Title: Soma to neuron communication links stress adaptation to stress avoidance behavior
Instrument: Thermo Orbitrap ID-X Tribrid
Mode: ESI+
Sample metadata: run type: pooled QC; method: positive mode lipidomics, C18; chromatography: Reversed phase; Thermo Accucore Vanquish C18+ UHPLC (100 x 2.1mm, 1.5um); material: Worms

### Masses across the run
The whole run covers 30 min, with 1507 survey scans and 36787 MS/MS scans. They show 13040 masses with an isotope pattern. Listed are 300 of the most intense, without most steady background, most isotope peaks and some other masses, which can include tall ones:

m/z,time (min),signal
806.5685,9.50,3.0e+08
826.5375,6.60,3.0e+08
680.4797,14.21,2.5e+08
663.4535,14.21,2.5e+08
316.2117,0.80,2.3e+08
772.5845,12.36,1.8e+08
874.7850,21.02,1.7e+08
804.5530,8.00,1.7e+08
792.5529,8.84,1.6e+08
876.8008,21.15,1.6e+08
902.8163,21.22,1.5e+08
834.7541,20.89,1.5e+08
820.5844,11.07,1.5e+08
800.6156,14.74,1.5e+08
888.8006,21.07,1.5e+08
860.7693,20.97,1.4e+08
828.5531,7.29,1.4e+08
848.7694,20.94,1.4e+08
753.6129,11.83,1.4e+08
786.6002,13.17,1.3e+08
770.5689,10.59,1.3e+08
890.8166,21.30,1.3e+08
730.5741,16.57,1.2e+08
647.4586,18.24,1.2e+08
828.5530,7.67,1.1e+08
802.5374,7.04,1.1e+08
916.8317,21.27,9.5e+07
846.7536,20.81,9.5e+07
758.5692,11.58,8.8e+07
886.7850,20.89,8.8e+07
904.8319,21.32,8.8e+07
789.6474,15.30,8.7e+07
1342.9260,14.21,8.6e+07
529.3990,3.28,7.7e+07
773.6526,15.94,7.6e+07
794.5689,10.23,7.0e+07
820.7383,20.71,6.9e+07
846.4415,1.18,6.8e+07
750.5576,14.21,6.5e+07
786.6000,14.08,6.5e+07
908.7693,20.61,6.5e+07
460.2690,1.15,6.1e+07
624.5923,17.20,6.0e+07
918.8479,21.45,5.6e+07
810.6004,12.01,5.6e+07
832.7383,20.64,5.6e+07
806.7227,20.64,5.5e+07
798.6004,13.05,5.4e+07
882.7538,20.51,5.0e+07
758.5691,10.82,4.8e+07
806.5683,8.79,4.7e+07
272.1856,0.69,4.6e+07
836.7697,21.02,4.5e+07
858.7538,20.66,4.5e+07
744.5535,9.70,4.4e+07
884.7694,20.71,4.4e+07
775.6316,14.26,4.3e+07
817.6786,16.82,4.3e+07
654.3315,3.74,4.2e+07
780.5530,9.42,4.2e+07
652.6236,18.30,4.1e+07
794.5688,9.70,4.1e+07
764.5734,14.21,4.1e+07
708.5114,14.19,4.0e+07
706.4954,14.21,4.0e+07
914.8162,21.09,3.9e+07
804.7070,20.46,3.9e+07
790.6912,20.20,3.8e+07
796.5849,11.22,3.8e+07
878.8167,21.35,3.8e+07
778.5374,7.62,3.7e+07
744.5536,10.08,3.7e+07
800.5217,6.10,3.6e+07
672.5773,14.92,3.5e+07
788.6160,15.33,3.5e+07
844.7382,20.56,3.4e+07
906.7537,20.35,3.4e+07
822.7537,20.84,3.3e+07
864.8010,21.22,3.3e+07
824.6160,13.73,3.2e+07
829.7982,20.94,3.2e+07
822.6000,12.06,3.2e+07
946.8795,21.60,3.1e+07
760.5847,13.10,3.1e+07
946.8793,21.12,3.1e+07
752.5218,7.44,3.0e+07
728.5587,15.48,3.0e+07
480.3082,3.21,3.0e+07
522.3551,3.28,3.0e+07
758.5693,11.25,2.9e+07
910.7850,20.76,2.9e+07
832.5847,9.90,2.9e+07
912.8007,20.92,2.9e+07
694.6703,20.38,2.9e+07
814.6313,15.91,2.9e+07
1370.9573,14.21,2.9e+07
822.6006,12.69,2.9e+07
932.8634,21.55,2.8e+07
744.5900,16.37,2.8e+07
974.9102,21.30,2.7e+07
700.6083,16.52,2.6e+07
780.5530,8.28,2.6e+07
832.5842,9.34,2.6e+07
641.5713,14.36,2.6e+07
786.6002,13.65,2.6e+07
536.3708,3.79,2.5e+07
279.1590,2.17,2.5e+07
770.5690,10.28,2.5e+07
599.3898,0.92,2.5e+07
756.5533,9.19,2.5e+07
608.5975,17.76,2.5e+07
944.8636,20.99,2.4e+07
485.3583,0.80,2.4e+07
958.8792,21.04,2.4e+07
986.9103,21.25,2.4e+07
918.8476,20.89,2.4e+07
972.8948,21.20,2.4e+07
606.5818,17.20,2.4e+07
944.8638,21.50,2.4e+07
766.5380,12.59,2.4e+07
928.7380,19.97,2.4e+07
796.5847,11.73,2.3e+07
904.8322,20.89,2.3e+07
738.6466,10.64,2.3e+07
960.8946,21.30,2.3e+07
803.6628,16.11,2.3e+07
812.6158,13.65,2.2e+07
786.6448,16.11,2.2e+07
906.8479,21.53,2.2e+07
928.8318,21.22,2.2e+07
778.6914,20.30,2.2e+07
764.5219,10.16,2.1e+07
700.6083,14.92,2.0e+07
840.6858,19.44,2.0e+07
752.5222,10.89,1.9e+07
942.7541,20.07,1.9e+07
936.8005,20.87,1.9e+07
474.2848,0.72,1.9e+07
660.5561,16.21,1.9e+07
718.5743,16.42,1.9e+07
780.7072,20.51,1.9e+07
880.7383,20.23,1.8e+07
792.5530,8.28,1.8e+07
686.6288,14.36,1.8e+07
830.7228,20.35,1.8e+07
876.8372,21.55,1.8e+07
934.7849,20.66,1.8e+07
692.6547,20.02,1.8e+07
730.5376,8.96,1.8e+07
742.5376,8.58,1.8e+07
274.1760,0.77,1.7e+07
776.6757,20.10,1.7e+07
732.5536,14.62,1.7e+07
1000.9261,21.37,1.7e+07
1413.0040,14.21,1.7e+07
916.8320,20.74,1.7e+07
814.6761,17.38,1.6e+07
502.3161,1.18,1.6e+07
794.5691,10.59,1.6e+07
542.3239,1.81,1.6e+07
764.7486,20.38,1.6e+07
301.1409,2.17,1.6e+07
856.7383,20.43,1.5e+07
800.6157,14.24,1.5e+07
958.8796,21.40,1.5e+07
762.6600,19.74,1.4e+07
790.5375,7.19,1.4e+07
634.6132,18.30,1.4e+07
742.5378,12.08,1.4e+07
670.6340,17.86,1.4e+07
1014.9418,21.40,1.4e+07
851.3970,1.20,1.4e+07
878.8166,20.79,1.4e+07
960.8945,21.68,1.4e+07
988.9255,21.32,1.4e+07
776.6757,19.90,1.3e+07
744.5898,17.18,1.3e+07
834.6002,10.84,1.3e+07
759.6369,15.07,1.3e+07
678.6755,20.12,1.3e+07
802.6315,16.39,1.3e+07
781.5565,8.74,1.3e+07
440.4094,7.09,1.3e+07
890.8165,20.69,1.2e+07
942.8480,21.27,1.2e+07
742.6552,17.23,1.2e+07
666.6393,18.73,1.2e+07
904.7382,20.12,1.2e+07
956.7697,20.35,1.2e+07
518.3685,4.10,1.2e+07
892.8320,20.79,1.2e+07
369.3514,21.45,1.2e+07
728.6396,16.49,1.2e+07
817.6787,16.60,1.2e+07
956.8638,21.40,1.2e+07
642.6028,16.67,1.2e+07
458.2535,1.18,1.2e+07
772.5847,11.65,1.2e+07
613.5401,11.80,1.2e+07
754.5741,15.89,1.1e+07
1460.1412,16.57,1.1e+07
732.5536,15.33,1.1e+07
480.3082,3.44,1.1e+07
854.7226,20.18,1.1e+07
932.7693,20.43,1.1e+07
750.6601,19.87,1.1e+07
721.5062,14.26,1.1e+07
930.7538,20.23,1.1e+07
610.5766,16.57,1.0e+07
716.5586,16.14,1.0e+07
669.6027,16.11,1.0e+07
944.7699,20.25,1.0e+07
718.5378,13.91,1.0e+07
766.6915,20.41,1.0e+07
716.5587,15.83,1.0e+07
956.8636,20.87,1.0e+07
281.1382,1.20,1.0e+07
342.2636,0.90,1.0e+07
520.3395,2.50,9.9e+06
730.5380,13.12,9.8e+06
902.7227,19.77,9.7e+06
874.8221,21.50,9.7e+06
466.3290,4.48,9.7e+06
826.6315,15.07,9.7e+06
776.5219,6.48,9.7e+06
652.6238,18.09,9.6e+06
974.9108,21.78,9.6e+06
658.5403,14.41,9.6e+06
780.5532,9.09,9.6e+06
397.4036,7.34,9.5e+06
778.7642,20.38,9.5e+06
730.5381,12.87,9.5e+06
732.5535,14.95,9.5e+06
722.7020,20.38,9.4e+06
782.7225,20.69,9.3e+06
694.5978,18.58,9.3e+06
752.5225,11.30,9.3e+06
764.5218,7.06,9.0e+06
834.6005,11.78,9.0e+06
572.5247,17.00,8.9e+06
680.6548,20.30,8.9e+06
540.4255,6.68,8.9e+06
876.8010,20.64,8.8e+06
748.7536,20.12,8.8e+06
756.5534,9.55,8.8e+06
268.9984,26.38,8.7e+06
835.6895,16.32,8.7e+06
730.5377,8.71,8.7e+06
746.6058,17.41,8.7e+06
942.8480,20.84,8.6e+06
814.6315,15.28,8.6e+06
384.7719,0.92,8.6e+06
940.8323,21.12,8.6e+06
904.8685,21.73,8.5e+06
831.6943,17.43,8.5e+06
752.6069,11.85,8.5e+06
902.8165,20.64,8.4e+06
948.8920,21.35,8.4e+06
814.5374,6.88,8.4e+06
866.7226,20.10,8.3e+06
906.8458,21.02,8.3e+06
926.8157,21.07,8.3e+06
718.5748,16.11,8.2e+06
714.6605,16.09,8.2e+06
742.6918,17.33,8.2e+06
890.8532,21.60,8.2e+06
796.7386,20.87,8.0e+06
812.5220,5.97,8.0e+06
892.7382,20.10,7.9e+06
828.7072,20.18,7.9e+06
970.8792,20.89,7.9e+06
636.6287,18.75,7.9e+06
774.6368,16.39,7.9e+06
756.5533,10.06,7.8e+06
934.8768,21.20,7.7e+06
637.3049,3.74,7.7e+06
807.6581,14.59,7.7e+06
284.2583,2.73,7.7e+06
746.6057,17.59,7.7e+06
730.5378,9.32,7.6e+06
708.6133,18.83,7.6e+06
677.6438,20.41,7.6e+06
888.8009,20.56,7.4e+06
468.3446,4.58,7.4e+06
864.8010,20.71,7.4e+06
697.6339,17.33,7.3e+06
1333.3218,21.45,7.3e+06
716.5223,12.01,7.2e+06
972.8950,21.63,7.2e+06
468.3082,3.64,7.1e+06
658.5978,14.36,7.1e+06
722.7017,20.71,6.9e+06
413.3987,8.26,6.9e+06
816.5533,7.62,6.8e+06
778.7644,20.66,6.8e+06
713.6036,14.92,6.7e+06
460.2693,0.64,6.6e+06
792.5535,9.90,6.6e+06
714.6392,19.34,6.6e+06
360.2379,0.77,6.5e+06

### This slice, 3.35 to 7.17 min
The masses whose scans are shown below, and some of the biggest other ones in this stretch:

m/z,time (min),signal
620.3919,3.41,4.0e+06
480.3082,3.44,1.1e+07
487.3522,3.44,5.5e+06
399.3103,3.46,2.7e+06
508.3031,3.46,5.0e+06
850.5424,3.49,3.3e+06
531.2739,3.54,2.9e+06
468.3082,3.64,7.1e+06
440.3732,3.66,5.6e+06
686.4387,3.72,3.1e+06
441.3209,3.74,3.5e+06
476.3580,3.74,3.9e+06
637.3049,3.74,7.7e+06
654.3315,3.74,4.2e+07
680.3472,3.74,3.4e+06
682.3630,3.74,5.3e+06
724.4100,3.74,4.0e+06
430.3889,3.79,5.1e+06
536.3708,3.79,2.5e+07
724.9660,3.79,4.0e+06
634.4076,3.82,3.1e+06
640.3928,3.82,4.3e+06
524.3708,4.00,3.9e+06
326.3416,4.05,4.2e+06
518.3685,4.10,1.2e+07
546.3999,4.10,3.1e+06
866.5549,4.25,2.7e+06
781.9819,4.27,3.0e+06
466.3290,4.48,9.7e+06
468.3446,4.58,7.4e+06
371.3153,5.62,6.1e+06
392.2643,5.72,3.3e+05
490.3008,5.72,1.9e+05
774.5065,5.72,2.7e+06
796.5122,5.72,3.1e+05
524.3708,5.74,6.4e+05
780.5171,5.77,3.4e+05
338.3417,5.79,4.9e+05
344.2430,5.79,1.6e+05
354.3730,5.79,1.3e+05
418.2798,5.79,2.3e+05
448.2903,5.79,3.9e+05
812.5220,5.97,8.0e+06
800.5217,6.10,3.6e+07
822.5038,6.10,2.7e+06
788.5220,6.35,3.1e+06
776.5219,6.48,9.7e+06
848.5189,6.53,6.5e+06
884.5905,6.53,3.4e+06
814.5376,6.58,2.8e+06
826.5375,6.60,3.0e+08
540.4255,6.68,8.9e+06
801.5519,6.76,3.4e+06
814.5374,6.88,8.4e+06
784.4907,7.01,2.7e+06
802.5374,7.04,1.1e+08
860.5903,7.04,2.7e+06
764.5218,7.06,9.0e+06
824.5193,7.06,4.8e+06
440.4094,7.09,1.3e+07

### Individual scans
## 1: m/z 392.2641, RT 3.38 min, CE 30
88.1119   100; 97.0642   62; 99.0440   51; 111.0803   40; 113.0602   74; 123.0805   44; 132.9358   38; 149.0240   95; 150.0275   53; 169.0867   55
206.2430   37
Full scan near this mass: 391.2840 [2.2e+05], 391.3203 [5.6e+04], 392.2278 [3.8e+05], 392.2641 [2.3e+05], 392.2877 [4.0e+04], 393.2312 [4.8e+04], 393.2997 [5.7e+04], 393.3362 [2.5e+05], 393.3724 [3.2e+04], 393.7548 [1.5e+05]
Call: Fragment formulas: 149.0240 C8H5O3+, 88.1119 C5H14N+. Tentative composition C19H38NO7+. The spectrum may be mixed.

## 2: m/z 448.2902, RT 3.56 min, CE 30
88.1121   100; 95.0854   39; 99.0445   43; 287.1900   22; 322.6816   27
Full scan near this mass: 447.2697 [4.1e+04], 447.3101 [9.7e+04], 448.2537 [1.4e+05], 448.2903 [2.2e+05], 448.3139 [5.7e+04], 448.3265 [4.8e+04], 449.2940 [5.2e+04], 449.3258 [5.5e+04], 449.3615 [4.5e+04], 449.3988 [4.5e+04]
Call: Small ions: 95.0854 C7H11+, 88.1121 C5H14N+. Formula: undetermined. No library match. The spectrum may be mixed.

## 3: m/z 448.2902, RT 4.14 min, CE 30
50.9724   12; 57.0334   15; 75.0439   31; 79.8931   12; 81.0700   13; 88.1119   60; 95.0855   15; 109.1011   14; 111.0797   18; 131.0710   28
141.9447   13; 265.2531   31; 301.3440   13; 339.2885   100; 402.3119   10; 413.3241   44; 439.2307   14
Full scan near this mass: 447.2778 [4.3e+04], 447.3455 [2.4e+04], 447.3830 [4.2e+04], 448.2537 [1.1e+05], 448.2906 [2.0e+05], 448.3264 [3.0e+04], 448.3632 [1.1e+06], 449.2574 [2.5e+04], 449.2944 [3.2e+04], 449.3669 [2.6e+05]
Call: Small ions: 109.1011 C8H13+, 95.0855 C7H11+, 88.1119 C5H14N+, 75.0439 C3H7O2+, 57.0334 C3H5O+. Formula: undetermined. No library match. The spectrum may be mixed.

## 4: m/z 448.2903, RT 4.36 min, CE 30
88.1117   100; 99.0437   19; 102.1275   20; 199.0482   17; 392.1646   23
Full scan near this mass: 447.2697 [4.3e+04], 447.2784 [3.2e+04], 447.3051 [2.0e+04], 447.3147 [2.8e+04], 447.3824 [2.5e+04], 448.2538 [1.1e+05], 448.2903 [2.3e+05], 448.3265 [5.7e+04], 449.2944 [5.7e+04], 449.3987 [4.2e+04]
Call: Small ions: 102.1275 C6H16N+, 99.0437 C5H7O2+, 88.1117 C5H14N+. Formula: undetermined. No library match.

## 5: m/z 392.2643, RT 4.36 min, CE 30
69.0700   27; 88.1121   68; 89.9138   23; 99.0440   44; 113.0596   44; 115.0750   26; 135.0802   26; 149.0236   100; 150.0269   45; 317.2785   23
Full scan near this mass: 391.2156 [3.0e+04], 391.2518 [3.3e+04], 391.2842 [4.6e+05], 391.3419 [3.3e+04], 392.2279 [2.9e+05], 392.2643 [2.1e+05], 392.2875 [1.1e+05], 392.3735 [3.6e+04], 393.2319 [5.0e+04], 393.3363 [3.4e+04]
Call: Assigned ions: 149.0236 C8H5O3+, 113.0596 C6H9O2+, 99.0440 C5H7O2+, 88.1121 C5H14N+. Tentative composition C19H38NO7+. The spectrum may be mixed.

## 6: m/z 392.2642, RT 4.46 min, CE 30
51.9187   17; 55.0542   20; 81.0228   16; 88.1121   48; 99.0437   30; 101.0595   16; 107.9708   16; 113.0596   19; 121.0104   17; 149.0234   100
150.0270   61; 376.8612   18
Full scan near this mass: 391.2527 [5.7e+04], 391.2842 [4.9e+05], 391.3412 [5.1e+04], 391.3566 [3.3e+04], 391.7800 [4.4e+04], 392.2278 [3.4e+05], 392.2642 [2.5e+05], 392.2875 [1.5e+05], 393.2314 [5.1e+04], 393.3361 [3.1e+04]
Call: Peaks explained: 149.0234 C8H5O3+, 99.0437 C5H7O2+, 88.1121 C5H14N+. Tentative composition C19H38NO7+. The spectrum may be mixed.

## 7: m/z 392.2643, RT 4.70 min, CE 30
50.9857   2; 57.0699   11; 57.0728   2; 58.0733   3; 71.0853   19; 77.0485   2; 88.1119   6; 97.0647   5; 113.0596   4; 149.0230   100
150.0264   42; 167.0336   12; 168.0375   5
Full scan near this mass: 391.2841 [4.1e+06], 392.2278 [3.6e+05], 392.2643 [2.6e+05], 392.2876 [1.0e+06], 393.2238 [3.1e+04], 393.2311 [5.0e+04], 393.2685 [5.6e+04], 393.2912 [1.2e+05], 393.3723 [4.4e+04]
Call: Tentative composition C19H38NO7+. This ion alone may not settle the call. The spectrum may be mixed.

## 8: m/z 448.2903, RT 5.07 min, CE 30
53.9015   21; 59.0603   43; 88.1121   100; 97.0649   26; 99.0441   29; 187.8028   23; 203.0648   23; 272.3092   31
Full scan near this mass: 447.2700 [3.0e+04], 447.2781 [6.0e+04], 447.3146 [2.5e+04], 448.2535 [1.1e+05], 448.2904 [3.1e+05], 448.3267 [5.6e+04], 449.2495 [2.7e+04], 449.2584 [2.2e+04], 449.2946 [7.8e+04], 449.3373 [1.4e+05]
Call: Small ions: 99.0441 C5H7O2+, 97.0649 C6H9O+, 88.1121 C5H14N+, 59.0603 C2H7N2+. Formula: undetermined. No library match.

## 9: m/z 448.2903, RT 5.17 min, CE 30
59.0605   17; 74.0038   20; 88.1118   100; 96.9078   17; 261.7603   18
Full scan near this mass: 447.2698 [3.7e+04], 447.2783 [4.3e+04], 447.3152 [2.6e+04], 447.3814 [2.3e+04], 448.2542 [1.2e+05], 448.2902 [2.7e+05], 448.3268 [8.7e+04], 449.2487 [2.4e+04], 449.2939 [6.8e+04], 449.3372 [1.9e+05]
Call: Small ions: 88.1118 C5H14N+, 59.0605 C2H7N2+. Formula: undetermined. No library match.

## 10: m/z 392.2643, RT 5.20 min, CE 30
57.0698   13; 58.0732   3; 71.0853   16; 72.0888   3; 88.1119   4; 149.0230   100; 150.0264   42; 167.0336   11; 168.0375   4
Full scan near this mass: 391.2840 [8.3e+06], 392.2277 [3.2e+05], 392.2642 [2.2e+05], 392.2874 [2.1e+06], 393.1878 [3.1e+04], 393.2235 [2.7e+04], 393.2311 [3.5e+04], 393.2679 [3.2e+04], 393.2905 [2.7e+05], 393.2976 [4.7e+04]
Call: Tentative composition C19H38NO7+. This ion alone may not settle the call. The spectrum may be mixed.

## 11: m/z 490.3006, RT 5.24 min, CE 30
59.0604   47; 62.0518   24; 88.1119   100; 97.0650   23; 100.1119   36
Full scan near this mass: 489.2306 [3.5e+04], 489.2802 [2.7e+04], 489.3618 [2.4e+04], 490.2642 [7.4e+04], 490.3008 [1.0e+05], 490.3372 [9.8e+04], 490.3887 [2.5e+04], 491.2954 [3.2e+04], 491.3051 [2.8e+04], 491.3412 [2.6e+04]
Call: Small ions: 100.1119 C6H14N+, 97.0650 C6H9O+, 88.1119 C5H14N+, 59.0604 C2H7N2+. Formula: undetermined. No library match. The spectrum may be mixed.

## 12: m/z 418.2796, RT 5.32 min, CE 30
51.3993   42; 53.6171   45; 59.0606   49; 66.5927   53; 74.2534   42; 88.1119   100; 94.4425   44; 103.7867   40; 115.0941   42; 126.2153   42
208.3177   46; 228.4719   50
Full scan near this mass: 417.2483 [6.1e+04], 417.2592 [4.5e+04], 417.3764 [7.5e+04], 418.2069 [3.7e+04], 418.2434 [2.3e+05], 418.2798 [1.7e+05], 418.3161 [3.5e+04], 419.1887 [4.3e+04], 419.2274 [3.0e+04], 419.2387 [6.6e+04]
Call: Tentative composition C21H40NO7+. A better scan would help confirm this. Much of the strong signal is not assigned to this ion. The spectrum may be mixed.

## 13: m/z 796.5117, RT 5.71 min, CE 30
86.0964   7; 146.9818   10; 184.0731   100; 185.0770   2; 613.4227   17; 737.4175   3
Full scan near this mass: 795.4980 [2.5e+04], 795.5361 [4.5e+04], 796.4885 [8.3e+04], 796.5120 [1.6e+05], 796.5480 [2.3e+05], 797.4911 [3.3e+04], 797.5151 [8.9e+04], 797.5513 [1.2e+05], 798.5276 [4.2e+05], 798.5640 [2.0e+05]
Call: Fragments: 184.0731 C5H15NO4P+, 86.0964 C5H12N+. C43H75NO10P+; most likely C43H74NO10P as [M+H]+. No structure assigned. Likely class: Glycerophospholipids.

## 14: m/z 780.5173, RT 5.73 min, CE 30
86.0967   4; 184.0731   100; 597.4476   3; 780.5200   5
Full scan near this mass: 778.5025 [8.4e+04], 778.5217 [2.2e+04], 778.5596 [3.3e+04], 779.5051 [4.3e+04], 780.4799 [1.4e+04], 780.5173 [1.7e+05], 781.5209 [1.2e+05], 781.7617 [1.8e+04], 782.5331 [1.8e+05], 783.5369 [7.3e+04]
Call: Assigned product ions: 184.0731 C5H15NO4P+, 86.0967 C5H12N+. Tentative composition C43H75NO9P+. Likely class: Glycerophospholipids.

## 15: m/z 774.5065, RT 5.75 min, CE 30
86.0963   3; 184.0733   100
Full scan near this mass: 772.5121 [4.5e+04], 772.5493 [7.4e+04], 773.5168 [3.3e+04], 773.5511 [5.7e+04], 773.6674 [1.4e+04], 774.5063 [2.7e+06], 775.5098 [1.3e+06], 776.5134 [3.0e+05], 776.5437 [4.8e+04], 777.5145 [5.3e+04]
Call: C44H73NO8P+; most likely C44H72NO8P as [M+H]+. No structure assigned. Likely class: Glycerophospholipids.

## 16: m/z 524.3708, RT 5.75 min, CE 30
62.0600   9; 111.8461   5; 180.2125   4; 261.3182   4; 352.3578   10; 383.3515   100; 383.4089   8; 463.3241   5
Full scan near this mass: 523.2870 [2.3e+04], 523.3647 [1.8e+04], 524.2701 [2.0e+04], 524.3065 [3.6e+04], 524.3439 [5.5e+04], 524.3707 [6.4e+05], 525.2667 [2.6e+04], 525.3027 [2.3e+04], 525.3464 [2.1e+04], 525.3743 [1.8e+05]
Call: LPE 21:0, C26H54NO7P, [M+H]+; lysophosphatidylethanolamine by its class-specific fragments.

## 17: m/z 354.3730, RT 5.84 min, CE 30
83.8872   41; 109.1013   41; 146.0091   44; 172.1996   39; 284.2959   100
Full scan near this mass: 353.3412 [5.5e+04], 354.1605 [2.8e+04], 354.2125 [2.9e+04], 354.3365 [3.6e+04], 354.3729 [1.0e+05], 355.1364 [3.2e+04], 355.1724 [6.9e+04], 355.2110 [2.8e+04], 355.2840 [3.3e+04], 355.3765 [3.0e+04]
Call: Tentative composition C23H48NO+. A better scan would help confirm this. The spectrum may be mixed.

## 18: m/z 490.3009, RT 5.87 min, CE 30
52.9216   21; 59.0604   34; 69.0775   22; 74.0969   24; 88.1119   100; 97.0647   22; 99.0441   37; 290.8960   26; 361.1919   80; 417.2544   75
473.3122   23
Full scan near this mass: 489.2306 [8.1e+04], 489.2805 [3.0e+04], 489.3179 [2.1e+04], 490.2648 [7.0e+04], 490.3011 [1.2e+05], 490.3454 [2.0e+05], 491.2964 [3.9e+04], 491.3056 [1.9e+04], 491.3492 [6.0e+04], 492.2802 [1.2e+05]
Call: Small ions: 99.0441 C5H7O2+, 97.0647 C6H9O+, 88.1119 C5H14N+, 59.0604 C2H7N2+. Formula: undetermined. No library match. The spectrum may be mixed.

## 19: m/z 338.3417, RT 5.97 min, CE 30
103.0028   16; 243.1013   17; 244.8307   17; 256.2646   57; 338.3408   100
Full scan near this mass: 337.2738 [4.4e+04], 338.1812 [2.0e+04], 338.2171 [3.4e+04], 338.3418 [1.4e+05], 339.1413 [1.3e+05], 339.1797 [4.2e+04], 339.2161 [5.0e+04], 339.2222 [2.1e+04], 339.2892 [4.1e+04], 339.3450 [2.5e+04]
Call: Ion formula C22H44NO+; adduct and structure open. A better scan would help confirm this. The spectrum may be mixed.

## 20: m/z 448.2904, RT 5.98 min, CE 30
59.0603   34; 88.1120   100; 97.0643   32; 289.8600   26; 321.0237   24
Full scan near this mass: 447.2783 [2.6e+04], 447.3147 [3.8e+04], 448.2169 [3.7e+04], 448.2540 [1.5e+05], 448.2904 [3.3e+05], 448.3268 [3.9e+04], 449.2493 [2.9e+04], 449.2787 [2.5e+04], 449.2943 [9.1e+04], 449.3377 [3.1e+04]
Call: Small ions: 97.0643 C6H9O+, 88.1120 C5H14N+, 59.0603 C2H7N2+. Formula: undetermined. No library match.

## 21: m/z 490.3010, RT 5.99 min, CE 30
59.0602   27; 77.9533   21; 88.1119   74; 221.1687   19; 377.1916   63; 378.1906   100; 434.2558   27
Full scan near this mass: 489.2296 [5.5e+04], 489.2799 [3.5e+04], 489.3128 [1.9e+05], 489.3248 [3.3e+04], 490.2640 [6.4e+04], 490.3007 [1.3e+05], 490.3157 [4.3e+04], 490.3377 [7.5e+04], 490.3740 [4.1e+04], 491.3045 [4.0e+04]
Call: Small ions: 88.1119 C5H14N+, 59.0602 C2H7N2+. Formula: undetermined. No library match. The spectrum may be mixed.

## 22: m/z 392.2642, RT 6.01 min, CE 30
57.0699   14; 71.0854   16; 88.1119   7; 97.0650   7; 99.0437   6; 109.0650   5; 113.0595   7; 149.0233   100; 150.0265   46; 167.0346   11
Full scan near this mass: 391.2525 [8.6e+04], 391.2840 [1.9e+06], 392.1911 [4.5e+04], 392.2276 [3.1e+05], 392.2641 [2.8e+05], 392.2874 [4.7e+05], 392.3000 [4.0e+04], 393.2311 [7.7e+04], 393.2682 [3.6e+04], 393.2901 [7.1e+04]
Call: Tentative composition C19H38NO7+. This ion alone may not settle the call. The spectrum may be mixed.

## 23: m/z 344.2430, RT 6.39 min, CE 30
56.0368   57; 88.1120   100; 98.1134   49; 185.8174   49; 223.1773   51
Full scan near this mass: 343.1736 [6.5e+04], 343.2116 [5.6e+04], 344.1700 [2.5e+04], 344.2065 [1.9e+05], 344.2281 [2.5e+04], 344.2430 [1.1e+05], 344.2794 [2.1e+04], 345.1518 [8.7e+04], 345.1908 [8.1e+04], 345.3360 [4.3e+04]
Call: Tentative composition C18H34NO5+. A better scan would help confirm this. Much of the strong signal is not assigned to this ion. The spectrum may be mixed.

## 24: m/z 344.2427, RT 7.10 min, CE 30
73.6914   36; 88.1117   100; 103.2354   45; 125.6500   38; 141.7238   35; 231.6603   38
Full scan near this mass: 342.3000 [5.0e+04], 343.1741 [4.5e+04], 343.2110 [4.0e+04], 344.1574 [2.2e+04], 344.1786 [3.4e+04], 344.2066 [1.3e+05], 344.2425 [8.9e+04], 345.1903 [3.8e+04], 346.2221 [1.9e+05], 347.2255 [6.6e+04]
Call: Tentative composition C18H34NO5+. A better scan would help confirm this. Much of the strong signal is not assigned to this ion. The spectrum may be mixed.

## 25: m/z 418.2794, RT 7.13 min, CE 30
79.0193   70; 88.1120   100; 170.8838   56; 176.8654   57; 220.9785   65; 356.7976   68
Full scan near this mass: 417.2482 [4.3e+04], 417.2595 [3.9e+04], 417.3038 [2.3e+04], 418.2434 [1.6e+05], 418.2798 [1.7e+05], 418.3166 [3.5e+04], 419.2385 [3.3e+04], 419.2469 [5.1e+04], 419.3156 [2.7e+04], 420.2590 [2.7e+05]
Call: Tentative composition C21H40NO7+. A better scan would help confirm this. Much of the strong signal is not assigned to this ion. The spectrum may be mixed.

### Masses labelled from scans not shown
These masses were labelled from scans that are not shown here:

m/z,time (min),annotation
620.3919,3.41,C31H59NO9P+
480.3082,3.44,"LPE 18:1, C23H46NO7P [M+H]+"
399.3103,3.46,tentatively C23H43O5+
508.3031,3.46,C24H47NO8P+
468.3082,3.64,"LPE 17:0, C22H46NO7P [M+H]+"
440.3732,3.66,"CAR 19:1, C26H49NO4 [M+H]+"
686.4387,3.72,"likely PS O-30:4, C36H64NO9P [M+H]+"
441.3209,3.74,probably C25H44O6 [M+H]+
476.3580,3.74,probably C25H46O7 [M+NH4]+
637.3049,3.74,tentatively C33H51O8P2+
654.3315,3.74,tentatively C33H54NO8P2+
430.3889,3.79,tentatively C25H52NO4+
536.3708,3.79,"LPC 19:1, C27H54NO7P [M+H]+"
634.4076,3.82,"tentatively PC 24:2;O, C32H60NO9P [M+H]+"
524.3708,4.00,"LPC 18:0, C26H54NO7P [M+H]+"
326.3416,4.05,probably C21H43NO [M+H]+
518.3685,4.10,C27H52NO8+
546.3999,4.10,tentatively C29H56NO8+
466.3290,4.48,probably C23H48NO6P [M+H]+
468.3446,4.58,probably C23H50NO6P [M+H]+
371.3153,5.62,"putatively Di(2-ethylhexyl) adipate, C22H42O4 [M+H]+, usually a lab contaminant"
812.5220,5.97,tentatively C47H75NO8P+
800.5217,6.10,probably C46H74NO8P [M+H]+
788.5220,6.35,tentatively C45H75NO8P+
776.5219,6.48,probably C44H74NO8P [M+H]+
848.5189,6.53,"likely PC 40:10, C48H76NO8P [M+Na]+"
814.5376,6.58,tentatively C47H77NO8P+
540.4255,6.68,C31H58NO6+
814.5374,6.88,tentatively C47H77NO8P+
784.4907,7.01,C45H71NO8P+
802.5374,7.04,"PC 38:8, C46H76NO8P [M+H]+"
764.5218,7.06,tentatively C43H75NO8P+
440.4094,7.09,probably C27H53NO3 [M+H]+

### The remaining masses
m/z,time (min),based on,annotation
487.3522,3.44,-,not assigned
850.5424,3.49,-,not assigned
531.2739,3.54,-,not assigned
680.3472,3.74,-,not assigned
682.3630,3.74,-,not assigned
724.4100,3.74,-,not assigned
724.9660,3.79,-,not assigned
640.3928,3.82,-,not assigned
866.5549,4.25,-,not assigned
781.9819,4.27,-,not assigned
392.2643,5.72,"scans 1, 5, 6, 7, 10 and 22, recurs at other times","tentatively C19H38NO7+ (the spectrum may be mixed) (perhaps background, or a peak's tail)"
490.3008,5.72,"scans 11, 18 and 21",not assigned
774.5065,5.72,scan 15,probably C44H72NO8P [M+H]+
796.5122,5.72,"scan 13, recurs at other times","probably C43H74NO10P [M+H]+ (perhaps background, or a peak's tail)"
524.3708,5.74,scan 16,"LPE 21:0, C26H54NO7P [M+H]+"
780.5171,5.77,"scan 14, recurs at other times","tentatively C43H75NO9P+ (perhaps background, or a peak's tail)"
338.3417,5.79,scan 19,probably C22H44NO+ (the spectrum may be mixed)
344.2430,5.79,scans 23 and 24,tentatively C18H34NO5+ (the spectrum may be mixed)
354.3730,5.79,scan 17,tentatively C23H48NO+ (the spectrum may be mixed)
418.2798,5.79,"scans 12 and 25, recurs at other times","tentatively C21H40NO7+ (the spectrum may be mixed) (perhaps background, or a peak's tail)"
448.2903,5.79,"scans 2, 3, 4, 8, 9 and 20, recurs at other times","not assigned (perhaps background, or a peak's tail)"
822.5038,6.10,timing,probably [M+Na]+ of the molecule that gives 800.5217 (C46H74NO8P)
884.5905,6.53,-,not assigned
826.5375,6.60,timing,probably [M+H]+ of the molecule that gives 848.5189 (likely PC 40:10)
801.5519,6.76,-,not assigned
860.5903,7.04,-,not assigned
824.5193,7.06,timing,probably [M+Na]+ of the molecule that gives 802.5374 (PC 38:8)

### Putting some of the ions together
- At 6.10 min, 2 masses probably come from one molecule, C46H74NO8P: 800.5217 [M+H]+ and 822.5038 [M+Na]+.
- At 6.53 min, 2 masses probably come from one molecule, likely PC 40:10 (C48H76NO8P): 848.5189 [M+Na]+ and 826.5375 [M+H]+.
- At 7.04 min, 2 masses probably come from one molecule, PC 38:8 (C46H76NO8P): 802.5374 [M+H]+ and 824.5193 [M+Na]+.